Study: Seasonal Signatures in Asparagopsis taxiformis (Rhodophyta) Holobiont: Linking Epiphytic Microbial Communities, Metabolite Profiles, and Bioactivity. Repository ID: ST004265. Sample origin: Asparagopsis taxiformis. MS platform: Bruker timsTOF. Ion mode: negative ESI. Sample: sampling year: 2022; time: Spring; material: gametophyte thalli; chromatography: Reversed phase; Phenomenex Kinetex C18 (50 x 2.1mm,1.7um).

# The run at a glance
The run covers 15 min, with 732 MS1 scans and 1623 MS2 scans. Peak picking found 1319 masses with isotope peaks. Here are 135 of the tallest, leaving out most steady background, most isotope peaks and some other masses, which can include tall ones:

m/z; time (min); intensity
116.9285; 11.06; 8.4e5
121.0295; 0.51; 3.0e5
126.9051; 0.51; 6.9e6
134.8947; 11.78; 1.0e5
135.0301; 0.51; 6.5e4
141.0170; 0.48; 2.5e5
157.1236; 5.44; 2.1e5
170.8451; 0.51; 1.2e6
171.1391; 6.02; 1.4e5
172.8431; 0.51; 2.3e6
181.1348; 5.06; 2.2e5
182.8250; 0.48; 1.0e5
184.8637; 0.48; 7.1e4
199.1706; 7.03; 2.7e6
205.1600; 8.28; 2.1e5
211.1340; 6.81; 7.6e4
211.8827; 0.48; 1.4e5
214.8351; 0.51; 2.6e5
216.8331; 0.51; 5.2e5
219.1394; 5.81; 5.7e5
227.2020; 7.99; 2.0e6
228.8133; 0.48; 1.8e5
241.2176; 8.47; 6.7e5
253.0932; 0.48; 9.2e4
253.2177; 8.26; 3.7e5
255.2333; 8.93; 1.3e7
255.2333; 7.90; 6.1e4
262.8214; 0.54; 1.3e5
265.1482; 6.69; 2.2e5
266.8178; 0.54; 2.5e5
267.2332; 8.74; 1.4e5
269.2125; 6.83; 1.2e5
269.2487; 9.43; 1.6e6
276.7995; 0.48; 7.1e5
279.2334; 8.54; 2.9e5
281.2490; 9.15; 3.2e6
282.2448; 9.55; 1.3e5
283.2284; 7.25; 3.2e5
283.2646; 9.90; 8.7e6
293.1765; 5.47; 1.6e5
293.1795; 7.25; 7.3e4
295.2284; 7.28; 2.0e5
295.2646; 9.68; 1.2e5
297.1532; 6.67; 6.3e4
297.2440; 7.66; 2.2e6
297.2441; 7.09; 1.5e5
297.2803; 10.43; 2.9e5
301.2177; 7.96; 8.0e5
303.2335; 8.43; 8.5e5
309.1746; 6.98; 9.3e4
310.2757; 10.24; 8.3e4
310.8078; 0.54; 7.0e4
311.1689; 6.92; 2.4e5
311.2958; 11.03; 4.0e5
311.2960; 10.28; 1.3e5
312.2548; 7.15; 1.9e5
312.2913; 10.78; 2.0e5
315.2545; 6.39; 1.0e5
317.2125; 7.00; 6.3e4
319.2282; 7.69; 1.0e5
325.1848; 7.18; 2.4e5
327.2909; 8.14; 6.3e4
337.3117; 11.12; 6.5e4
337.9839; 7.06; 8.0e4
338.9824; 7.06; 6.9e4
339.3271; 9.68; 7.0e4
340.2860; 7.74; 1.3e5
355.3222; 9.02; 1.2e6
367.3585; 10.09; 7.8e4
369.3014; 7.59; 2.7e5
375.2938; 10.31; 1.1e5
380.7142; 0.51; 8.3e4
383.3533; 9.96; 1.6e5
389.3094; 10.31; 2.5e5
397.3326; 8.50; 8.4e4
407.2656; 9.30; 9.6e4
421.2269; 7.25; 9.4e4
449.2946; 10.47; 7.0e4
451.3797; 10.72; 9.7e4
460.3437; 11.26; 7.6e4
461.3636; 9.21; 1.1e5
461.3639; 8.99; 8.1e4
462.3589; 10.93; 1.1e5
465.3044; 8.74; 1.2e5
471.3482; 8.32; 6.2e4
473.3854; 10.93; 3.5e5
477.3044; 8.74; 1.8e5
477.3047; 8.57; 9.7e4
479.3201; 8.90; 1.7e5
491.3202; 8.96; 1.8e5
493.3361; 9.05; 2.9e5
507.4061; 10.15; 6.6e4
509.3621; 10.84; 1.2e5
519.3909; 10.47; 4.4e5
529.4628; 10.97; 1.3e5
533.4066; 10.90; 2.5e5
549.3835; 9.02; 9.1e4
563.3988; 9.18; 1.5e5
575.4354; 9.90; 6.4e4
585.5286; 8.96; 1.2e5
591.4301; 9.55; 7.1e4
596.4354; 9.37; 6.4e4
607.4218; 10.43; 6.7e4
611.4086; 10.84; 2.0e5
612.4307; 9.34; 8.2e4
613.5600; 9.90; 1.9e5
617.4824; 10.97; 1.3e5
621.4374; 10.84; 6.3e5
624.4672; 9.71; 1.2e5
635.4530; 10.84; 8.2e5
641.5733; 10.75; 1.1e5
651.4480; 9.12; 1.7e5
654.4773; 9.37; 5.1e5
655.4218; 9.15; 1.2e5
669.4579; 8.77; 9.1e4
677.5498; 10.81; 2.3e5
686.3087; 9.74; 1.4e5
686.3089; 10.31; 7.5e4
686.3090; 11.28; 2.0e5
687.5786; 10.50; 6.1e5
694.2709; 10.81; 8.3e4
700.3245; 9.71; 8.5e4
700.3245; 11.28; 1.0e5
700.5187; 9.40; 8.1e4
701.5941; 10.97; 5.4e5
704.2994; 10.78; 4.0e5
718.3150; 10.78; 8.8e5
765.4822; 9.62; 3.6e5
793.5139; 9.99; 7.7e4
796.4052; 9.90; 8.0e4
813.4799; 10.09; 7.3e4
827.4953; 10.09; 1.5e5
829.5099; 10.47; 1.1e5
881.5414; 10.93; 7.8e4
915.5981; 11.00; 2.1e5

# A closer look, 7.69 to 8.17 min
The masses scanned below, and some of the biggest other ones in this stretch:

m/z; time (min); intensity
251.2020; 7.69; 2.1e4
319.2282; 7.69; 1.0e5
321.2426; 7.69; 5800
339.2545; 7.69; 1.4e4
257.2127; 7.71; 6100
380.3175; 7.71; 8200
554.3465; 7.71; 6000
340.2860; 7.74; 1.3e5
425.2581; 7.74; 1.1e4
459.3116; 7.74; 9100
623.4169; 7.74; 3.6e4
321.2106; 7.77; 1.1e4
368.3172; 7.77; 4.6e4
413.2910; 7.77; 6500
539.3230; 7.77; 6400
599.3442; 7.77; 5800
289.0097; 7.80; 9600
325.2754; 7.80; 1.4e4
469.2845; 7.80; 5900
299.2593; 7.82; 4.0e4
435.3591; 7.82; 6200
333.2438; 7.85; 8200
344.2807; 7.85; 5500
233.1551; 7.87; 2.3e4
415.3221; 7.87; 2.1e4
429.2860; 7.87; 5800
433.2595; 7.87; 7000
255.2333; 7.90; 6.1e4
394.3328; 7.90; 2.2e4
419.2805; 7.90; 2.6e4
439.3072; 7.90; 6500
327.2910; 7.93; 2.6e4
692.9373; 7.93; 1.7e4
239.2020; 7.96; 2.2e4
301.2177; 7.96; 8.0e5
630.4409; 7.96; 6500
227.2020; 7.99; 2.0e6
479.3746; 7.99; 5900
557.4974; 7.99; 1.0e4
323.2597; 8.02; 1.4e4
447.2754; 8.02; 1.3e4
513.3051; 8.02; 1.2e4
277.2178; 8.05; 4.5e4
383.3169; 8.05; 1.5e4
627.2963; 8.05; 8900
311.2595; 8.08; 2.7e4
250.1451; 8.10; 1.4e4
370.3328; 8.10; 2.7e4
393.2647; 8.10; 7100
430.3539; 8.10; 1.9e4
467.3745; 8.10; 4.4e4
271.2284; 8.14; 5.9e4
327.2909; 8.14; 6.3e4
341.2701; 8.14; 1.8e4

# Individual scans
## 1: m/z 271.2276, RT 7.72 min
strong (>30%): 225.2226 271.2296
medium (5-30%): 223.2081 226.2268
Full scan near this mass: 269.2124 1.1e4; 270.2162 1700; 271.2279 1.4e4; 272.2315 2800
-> Composition C16H31O3-; not identified further. (p = 1.00). Class: Fatty Acyls.
Peaks: 225.2226 C15H29O- (CH2O2 lost); 271.2296 C16H31O3- precursor

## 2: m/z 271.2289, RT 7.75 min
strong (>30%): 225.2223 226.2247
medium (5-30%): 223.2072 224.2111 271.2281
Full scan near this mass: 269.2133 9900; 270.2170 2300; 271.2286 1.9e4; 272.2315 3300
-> Composition C16H31O3-; not identified further. (p = 1.00). Class: Fatty Acyls.
Peaks: 223.2072 C15H27O- (CH4O2 lost); 225.2223 C15H29O- (CH2O2 lost); 271.2281 C16H31O3- precursor

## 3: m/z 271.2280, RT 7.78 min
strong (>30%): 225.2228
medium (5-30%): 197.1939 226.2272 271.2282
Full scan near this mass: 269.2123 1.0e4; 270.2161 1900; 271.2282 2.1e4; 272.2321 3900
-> Composition C16H31O3-; not identified further. (p = 1.00). Class: Fatty Acyls.
Peaks: 225.2228 C15H29O- (CH2O2 lost); 271.2282 C16H31O3- precursor

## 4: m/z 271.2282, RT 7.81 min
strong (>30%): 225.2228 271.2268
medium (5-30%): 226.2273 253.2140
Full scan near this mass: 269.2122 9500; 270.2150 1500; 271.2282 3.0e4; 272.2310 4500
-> Composition C16H31O3-; not identified further. (p = 1.00). Class: Fatty Acyls.
Peaks: 225.2228 C15H29O- (CH2O2 lost); 271.2268 C16H31O3- precursor

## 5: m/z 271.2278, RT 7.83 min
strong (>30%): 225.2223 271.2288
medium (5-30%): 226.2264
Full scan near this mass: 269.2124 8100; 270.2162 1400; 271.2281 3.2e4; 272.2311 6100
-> Composition C16H31O3-; not identified further. (p = 1.00). Class: Fatty Acyls.
Peaks: 225.2223 C15H29O- (CH2O2 lost); 271.2288 C16H31O3- precursor

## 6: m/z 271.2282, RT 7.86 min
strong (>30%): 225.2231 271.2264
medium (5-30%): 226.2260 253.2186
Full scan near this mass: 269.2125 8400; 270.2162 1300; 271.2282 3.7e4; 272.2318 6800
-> Composition C16H31O3-; not identified further. (p = 1.00). Class: Fatty Acyls.
Peaks: 225.2231 C15H29O- (CH2O2 lost); 271.2264 C16H31O3- precursor

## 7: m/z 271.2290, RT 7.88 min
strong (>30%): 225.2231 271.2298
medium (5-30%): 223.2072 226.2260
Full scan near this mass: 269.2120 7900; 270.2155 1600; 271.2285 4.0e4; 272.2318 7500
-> Composition C16H31O3-; not identified further. (p = 1.00). Class: Fatty Acyls.
Peaks: 223.2072 C15H27O- (CH4O2 lost); 225.2231 C15H29O- (CH2O2 lost); 271.2298 C16H31O3- precursor

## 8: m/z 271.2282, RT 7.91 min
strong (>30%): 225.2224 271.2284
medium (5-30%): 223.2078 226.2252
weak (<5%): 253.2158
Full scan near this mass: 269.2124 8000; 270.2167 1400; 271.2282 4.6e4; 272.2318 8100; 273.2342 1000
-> Composition C16H31O3-; not identified further. (p = 1.00). Class: Fatty Acyls.
Peaks: 223.2078 C15H27O- (CH4O2 lost); 225.2224 C15H29O- (CH2O2 lost); 271.2284 C16H31O3- precursor

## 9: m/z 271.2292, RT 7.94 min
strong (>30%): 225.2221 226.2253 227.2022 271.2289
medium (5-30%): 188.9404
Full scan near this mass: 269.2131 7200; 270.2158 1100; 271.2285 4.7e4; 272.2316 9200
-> Composition C16H31O3-; not identified further. This scan alone may not settle the call. (p = 0.98).
Peaks: 225.2221 C15H29O- (CH2O2 lost); 227.2022 C14H27O2- (C2H4O lost); 271.2289 C16H31O3- precursor

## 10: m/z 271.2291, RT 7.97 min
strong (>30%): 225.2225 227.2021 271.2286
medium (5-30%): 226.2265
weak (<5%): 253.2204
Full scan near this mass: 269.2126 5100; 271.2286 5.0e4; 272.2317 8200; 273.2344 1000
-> Composition C16H31O3-; not identified further. (p = 1.00). Class: Fatty Acyls.
Peaks: 225.2225 C15H29O- (CH2O2 lost); 227.2021 C14H27O2- (C2H4O lost); 271.2286 C16H31O3- precursor

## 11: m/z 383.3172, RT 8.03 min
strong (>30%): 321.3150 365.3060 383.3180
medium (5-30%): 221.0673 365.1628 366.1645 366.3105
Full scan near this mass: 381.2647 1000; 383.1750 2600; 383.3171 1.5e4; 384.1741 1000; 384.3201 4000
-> Likely formula C23H44O4 ([M-H]-, ion C23H43O4-).

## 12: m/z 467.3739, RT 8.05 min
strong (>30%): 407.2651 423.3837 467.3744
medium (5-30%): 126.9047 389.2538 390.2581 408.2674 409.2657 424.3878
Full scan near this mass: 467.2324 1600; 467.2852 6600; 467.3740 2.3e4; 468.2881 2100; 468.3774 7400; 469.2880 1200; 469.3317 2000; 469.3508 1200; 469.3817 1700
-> Best ion formula, uncertain: C28H51O5-.

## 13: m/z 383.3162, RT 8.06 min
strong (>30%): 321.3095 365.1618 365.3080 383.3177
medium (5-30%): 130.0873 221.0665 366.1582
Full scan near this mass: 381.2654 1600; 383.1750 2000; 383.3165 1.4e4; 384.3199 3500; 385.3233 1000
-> Likely formula C23H44O4 ([M-H]-, ion C23H43O4-). Much of the strong signal is not assigned to this ion.

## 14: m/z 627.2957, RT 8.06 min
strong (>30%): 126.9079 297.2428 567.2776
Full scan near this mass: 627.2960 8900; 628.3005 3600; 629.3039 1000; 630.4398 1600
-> Best ion formula, uncertain: C38H43O8-. This scan alone may not settle the call. (p = 0.85).
Peaks: 297.2428 C18H33O3-; 567.2776 C36H39O6- (C2H4O2 lost)

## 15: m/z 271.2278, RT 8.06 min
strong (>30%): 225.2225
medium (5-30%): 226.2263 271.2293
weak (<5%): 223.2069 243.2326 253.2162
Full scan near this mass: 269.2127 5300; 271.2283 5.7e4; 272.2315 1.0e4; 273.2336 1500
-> Composition C16H31O3-; not identified further. (p = 1.00). Class: Fatty Acyls.
Peaks: 225.2225 C15H29O- (CH2O2 lost); 271.2293 C16H31O3- precursor

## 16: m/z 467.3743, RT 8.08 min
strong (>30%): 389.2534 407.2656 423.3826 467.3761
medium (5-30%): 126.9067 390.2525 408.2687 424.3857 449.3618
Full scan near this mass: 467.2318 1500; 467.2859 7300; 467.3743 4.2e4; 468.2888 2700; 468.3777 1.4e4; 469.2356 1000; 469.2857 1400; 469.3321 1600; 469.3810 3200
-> Best ion formula, uncertain: C28H51O5-.

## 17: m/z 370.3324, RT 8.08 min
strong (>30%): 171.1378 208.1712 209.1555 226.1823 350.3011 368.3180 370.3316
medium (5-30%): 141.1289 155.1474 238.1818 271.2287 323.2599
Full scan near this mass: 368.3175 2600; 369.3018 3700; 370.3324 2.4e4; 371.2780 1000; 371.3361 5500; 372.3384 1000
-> Best ion formula, uncertain: C22H44NO3-.

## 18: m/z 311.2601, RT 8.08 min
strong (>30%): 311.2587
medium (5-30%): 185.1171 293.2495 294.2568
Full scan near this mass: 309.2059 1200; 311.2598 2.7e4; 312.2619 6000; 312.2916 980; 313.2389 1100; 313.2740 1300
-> Likely formula C19H36O3 ([M-H]-, ion C19H35O3-). (p = 0.79). Class: Fatty Acyls.
Peaks: 293.2495 C19H33O2- (H2O lost); 311.2587 C19H35O3- precursor

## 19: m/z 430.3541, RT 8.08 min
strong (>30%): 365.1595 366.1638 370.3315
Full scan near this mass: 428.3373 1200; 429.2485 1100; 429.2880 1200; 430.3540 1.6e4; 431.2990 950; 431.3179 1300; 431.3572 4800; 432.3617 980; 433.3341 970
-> Composition C24H48NO5-; not identified further. Much of the strong signal is not assigned to this ion.

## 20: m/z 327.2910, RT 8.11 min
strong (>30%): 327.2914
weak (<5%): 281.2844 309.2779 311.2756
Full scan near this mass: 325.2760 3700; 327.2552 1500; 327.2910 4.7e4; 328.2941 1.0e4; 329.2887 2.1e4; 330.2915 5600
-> Composition C20H39O3-; not identified further. This scan alone may not settle the call.

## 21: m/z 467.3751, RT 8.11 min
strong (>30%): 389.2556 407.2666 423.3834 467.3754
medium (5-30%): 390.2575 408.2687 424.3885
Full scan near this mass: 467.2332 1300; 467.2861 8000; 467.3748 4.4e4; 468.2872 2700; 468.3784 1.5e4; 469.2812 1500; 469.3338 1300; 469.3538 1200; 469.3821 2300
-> Best ion formula, uncertain: C28H51O5-.

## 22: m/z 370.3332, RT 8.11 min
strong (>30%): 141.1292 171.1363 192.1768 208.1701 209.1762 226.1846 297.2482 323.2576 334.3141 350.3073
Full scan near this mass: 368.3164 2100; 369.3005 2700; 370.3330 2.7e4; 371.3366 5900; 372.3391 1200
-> Comes out with scan 19, whose fragments include this mass, so it may be a piece broken off in the ion source. Without that clue: Best ion formula, uncertain: C22H44NO3-. Much of the strong signal is not assigned to this ion.

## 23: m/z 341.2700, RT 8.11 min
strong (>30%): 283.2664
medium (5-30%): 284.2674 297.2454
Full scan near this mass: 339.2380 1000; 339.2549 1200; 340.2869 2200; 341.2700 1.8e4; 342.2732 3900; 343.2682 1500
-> Composition C20H37O4-; not identified further. This scan alone may not settle the call.

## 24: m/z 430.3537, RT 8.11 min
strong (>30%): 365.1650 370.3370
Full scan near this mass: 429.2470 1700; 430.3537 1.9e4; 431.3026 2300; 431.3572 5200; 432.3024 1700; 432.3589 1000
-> Best ion formula, uncertain: C24H48NO5-. This ion alone may not settle the call. Much of the strong signal is not assigned to this ion.

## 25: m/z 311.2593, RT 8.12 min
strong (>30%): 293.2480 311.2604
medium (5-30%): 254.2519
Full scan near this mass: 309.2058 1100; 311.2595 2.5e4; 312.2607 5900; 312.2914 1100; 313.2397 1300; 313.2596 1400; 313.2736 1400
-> Likely formula C19H36O3 ([M-H]-, ion C19H35O3-). This scan alone may not settle the call. (p = 0.74).
Peaks: 293.2480 C19H33O2- (H2O lost); 311.2604 C19H35O3- precursor

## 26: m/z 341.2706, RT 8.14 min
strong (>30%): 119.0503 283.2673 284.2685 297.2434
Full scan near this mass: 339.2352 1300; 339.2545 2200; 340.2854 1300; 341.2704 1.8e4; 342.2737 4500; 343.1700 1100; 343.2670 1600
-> Composition C20H37O4-; not identified further. This scan alone may not settle the call. Much of the strong signal is not assigned to this ion.

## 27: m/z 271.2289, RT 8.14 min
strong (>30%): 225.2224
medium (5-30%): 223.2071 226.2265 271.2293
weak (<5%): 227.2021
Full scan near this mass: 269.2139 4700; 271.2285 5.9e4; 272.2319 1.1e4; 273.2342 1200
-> Composition C16H31O3-; not identified further. (p = 1.00). Class: Fatty Acyls.
Peaks: 223.2071 C15H27O- (CH4O2 lost); 225.2224 C15H29O- (CH2O2 lost); 227.2021 C14H27O2- (C2H4O lost); 271.2293 C16H31O3- precursor

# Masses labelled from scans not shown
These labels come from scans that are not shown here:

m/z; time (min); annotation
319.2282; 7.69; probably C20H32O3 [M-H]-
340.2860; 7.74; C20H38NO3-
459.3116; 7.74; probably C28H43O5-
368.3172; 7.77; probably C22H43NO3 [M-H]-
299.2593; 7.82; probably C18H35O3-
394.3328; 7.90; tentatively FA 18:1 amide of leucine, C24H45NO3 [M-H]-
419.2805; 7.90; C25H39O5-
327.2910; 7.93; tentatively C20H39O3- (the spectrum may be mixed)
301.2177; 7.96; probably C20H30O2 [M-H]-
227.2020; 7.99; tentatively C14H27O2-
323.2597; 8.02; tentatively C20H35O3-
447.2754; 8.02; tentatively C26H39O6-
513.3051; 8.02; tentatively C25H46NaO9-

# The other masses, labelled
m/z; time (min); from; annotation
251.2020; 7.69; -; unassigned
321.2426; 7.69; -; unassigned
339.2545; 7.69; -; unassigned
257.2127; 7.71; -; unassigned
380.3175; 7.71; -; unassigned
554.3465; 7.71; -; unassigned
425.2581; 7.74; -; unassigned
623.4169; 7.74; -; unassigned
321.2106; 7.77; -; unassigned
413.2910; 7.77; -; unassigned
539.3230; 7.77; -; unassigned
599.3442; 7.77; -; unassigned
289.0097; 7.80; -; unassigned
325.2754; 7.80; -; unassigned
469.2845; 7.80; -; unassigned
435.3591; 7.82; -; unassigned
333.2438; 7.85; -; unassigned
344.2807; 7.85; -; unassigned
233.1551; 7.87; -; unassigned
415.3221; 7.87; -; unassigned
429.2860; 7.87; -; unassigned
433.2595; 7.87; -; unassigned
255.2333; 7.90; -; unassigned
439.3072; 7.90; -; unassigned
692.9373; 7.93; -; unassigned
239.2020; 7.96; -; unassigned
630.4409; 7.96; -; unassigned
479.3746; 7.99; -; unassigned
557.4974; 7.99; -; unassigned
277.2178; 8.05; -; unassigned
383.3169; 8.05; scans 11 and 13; probably C23H44O4 [M-H]-
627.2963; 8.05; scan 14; tentatively C38H43O8-
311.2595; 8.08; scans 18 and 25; probably C19H36O3 [M-H]-
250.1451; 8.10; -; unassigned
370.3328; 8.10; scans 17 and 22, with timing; C22H44NO3-, probably an in-source fragment of the molecule that gives 430.3539 (C24H48NO5-)
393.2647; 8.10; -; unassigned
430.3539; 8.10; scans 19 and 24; probably C24H48NO5- (the spectrum may be mixed)
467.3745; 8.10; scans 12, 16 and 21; tentatively C28H51O5-
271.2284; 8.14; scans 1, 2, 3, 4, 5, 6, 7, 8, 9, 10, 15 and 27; C16H31O3-
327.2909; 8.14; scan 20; probably C20H39O3-
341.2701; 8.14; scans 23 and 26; probably C20H37O4-